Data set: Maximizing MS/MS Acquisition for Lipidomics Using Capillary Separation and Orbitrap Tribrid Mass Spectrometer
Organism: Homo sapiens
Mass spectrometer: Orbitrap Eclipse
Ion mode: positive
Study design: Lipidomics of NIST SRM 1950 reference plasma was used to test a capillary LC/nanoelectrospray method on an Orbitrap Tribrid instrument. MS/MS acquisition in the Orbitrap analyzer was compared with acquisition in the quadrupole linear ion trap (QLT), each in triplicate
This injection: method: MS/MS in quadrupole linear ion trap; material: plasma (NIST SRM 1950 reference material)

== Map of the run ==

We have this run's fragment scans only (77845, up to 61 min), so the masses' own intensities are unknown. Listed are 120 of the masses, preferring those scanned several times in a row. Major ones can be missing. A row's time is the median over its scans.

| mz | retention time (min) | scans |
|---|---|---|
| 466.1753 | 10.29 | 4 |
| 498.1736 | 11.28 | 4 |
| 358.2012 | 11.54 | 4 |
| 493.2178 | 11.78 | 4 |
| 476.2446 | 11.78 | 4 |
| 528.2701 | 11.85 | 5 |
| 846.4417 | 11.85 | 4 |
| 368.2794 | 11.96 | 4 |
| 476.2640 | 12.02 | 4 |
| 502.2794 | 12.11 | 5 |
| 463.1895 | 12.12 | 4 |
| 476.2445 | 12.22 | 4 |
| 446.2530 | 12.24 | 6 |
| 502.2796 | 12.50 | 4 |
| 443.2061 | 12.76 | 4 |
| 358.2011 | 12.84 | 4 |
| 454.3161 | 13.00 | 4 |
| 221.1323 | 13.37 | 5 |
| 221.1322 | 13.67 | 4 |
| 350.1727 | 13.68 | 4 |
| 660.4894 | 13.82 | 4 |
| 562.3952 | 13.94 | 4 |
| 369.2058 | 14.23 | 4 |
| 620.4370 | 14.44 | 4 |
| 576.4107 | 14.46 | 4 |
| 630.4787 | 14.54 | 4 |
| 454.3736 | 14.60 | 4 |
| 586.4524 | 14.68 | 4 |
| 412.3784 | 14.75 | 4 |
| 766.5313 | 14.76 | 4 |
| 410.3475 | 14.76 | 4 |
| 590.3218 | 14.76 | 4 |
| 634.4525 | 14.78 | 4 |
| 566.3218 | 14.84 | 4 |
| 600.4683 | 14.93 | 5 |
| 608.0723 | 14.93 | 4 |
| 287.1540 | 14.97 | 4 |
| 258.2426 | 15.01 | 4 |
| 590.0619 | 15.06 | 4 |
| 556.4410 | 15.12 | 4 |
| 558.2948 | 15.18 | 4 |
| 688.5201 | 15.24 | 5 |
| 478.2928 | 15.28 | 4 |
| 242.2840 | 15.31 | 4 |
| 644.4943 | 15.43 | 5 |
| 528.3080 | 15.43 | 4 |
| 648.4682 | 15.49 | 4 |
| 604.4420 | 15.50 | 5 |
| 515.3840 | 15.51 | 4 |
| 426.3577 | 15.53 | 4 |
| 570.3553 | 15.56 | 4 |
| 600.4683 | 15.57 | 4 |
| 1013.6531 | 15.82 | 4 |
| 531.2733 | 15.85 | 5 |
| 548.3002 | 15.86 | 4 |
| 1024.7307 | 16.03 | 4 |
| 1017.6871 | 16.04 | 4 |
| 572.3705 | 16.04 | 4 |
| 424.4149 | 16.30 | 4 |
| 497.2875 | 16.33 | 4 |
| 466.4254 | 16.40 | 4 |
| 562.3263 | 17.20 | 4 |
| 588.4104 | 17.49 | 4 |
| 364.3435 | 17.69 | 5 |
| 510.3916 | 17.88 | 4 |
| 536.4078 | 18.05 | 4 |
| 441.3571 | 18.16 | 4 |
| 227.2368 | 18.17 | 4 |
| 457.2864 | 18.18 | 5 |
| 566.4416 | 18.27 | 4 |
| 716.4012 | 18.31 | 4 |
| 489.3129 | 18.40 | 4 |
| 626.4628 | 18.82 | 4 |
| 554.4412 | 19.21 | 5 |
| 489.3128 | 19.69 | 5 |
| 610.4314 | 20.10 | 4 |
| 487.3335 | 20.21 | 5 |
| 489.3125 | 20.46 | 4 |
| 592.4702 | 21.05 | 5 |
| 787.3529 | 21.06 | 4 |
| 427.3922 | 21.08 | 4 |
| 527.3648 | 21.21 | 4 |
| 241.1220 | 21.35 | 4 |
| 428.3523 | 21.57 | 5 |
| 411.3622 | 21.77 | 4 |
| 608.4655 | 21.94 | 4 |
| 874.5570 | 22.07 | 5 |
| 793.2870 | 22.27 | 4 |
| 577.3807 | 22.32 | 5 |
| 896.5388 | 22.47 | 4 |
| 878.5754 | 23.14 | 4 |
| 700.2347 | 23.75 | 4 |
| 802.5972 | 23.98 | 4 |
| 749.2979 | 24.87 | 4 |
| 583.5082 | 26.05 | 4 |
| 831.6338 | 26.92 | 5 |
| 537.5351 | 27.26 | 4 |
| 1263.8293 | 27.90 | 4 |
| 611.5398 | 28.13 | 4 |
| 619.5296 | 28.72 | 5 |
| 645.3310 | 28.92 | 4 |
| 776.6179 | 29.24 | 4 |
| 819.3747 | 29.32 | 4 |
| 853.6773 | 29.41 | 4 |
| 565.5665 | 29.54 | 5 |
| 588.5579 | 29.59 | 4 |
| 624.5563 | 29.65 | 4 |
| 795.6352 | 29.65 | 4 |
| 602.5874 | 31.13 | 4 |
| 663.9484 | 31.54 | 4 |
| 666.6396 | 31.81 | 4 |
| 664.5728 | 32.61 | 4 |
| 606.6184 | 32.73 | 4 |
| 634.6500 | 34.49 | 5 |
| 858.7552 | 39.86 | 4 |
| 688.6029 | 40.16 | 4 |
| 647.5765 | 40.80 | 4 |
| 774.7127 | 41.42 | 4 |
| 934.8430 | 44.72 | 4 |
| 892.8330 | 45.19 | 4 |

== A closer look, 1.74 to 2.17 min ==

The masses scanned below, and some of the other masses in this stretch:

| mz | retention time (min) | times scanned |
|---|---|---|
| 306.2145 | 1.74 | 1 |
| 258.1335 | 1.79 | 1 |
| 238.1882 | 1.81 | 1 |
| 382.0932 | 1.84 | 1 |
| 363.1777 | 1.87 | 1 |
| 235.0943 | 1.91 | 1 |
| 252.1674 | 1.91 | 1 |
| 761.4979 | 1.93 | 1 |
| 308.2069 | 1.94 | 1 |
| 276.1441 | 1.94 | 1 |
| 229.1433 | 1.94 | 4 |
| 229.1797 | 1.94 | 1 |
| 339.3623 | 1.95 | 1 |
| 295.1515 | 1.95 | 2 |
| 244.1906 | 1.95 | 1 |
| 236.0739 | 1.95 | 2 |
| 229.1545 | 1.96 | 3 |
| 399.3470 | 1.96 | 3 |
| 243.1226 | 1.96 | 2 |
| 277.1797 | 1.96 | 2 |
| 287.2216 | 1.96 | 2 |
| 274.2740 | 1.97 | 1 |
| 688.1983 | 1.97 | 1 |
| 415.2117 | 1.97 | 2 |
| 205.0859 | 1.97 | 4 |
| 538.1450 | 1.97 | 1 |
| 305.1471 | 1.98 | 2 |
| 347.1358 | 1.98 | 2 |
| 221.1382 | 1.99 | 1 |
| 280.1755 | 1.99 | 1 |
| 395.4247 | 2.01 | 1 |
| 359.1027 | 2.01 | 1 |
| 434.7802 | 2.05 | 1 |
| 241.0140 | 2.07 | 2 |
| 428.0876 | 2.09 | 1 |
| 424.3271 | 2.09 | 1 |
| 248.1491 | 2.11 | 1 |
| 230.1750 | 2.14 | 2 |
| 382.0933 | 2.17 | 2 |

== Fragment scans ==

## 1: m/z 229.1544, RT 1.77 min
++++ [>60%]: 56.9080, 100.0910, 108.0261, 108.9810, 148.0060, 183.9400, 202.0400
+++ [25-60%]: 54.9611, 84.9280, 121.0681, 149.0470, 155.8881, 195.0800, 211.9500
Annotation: Tentative composition C11H21N2O3+. This scan alone may not settle the call. Some main peaks are unassigned, so the spectrum may be mixed.

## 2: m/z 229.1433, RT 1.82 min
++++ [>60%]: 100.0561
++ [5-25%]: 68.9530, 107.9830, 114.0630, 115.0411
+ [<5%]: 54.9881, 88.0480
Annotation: Tentative composition C12H21O4+. This ion alone may not settle the call. Some main peaks are unassigned, so the spectrum may be mixed.

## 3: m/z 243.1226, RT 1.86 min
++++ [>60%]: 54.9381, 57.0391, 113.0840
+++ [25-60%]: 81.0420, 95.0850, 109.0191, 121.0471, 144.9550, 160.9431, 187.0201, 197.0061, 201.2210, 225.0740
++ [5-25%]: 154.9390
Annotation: Unknown.

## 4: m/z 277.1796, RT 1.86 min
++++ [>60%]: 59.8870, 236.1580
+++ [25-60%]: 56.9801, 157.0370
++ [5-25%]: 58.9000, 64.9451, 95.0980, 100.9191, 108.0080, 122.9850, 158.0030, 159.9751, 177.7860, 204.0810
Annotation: Unassigned.

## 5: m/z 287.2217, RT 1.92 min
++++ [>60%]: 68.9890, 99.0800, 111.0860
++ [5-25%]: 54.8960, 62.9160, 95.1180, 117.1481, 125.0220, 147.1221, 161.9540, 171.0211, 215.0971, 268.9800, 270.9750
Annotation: Ion formula C16H31O4+; adduct and structure open. Some main peaks are unassigned, so the spectrum may be mixed.

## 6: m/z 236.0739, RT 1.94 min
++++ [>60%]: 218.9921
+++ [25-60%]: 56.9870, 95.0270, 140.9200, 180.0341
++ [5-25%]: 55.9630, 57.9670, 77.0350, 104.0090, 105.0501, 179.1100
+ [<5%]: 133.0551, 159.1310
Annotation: Ion formula C12H14NO2S+; adduct and structure open. This scan alone may not settle the call. Some main peaks are unassigned, so the spectrum may be mixed.

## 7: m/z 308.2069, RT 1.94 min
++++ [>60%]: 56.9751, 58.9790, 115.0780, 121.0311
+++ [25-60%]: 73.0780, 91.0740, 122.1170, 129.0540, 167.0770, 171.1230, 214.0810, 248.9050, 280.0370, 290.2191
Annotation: Unknown.

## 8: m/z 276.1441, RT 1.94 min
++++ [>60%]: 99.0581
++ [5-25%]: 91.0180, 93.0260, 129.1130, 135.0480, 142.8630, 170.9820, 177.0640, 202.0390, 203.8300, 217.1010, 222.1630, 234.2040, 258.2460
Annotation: Unassigned.

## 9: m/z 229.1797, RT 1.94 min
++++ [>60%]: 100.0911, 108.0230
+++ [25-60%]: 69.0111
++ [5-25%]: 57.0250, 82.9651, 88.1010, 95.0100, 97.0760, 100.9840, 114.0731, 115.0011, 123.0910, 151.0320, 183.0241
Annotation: No annotation.

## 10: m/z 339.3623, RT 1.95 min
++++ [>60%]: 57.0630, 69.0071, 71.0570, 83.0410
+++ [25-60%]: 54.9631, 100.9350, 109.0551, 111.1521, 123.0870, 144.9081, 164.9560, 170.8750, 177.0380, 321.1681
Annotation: No annotation.

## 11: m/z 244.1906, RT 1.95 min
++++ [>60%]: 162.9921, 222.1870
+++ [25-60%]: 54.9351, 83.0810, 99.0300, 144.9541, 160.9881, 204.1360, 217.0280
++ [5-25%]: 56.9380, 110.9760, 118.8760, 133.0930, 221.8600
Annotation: Tentative composition C13H26NO3+. Some main peaks are unassigned, so the spectrum may be mixed.

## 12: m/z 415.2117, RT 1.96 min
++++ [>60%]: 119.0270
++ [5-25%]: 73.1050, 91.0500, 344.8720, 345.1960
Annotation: Tentative composition C24H31O6+. This scan alone may not settle the call. Some main peaks are unassigned, so the spectrum may be mixed.

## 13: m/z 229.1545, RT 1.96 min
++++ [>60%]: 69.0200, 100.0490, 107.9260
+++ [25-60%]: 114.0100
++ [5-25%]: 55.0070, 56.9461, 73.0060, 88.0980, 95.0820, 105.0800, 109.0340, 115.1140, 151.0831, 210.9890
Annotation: Tentative composition C11H21N2O3+. This scan alone may not settle the call.

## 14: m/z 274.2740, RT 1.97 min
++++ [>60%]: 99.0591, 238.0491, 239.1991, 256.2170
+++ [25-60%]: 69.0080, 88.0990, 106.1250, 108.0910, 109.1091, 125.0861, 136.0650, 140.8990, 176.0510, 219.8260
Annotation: Tentative composition C16H36NO2+.

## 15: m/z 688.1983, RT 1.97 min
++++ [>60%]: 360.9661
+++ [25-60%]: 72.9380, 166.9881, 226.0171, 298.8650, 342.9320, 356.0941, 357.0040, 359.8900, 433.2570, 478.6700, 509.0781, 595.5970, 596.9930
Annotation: Not annotated.

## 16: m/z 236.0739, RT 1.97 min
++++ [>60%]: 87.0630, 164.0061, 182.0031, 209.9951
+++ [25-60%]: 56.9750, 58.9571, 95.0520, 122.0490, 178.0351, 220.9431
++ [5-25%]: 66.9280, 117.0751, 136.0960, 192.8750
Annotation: Ion formula C12H14NO2S+; adduct and structure open. This scan alone may not settle the call. Some main peaks are unassigned, so the spectrum may be mixed.

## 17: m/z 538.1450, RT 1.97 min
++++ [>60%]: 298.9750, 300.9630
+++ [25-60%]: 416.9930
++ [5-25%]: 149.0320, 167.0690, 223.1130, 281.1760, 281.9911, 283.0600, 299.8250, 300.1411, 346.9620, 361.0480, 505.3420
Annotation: No confident match or formula.

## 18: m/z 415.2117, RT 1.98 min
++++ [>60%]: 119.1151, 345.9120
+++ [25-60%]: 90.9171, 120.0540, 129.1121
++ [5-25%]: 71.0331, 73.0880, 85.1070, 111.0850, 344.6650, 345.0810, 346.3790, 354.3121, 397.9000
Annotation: Tentative composition C24H31O6+. This scan alone may not settle the call. Some main peaks are unassigned, so the spectrum may be mixed.

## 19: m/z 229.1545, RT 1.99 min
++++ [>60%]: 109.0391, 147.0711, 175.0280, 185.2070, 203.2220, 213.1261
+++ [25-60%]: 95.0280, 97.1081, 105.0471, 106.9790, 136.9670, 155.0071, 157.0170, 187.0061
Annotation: Tentative composition C11H21N2O3+. This scan alone may not settle the call. Some main peaks are unassigned, so the spectrum may be mixed.

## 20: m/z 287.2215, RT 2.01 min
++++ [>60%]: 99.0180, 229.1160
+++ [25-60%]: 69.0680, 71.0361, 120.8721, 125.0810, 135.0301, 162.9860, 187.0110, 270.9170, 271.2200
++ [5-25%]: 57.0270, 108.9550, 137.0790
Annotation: Tentative composition C16H31O4+. Some main peaks are unassigned, so the spectrum may be mixed.

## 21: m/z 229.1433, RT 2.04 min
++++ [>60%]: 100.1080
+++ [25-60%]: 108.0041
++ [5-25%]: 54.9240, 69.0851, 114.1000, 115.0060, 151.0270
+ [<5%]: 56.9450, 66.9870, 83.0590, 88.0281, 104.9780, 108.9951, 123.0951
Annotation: Tentative composition C12H21O4+. This ion alone may not settle the call. Some main peaks are unassigned, so the spectrum may be mixed.

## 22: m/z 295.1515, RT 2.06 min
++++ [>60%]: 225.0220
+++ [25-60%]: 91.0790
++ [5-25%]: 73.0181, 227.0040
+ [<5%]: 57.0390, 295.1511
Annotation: Tentative composition C14H24NaO5+. This ion alone may not settle the call. Some main peaks are unassigned, so the spectrum may be mixed.

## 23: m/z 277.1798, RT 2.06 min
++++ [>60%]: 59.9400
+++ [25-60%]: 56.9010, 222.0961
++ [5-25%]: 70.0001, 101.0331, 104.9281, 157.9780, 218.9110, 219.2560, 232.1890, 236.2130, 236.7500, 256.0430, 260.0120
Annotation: Tentative composition C17H25O3+. Some main peaks are unassigned, so the spectrum may be mixed.

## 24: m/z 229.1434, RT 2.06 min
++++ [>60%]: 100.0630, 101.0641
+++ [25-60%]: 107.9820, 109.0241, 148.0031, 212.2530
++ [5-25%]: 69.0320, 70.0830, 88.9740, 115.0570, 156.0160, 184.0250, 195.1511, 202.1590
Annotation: Tentative composition C12H21O4+. This ion alone may not settle the call. Some main peaks are unassigned, so the spectrum may be mixed.

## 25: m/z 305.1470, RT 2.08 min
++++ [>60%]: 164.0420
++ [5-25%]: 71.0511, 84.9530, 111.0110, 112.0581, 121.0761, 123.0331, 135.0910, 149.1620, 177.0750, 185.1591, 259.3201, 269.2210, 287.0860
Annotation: Tentative composition C14H22N2NaO4+. This ion alone may not settle the call. Some main peaks are unassigned, so the spectrum may be mixed.

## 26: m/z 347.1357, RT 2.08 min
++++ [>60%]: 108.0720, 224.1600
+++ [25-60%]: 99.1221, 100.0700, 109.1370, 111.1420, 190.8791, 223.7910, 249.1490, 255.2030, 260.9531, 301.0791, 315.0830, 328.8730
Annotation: Unassigned.

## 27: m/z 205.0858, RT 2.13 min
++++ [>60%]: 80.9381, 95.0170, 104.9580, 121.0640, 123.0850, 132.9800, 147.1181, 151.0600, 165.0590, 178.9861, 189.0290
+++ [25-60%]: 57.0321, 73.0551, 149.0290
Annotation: Tentative composition C12H13O3+. Some main peaks are unassigned, so the spectrum may be mixed.

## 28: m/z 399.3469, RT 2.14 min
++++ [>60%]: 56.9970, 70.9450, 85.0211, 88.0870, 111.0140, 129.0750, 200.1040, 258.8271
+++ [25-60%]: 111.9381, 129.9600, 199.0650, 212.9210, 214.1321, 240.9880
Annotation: Unassigned.

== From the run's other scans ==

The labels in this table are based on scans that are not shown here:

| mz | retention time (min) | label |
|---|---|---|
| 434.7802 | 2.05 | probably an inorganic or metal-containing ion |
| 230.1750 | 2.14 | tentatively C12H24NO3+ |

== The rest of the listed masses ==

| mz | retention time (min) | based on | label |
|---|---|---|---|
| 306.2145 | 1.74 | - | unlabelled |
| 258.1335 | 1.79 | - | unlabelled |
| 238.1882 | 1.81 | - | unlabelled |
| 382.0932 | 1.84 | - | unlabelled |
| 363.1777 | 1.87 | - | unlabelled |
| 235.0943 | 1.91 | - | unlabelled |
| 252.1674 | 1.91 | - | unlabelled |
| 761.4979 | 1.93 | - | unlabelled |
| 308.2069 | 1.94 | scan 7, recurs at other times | unlabelled (perhaps background, or a peak's tail) |
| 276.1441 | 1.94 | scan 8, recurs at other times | unlabelled (perhaps background, or a peak's tail) |
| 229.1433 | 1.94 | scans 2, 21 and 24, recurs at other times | tentatively C12H21O4+ (the spectrum may be mixed) (perhaps background, or a peak's tail) |
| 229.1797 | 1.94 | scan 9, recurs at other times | unlabelled (perhaps background, or a peak's tail) |
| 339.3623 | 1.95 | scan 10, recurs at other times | unlabelled (perhaps background, or a peak's tail) |
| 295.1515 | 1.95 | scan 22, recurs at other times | tentatively C14H24NaO5+ (the spectrum may be mixed) (perhaps background, or a peak's tail) |
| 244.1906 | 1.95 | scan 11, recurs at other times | tentatively C13H26NO3+ (the spectrum may be mixed) (perhaps background, or a peak's tail) |
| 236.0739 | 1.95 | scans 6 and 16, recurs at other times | probably C12H14NO2S+ (the spectrum may be mixed) (perhaps background, or a peak's tail) |
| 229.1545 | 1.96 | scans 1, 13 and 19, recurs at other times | tentatively C11H21N2O3+ (the spectrum may be mixed) (perhaps background, or a peak's tail) |
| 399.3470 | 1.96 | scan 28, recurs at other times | unlabelled (perhaps background, or a peak's tail) |
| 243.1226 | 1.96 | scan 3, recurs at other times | unlabelled (perhaps background, or a peak's tail) |
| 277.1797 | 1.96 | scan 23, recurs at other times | tentatively C17H25O3+ (the spectrum may be mixed) (perhaps background, or a peak's tail) |
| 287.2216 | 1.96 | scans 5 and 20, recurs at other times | probably C16H31O4+ (the spectrum may be mixed) (perhaps background, or a peak's tail) |
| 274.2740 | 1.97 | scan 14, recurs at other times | tentatively C16H36NO2+ (perhaps background, or a peak's tail) |
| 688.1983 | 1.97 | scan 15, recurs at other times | unlabelled (perhaps background, or a peak's tail) |
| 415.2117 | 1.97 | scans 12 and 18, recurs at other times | tentatively C24H31O6+ (the spectrum may be mixed) (perhaps background, or a peak's tail) |
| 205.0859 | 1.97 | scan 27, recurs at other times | tentatively C12H13O3+ (the spectrum may be mixed) (perhaps background, or a peak's tail) |
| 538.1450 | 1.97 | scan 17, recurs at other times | unlabelled (perhaps background, or a peak's tail) |
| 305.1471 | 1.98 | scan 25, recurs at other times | tentatively C14H22N2NaO4+ (the spectrum may be mixed) (perhaps background, or a peak's tail) |
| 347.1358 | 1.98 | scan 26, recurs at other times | unlabelled (perhaps background, or a peak's tail) |
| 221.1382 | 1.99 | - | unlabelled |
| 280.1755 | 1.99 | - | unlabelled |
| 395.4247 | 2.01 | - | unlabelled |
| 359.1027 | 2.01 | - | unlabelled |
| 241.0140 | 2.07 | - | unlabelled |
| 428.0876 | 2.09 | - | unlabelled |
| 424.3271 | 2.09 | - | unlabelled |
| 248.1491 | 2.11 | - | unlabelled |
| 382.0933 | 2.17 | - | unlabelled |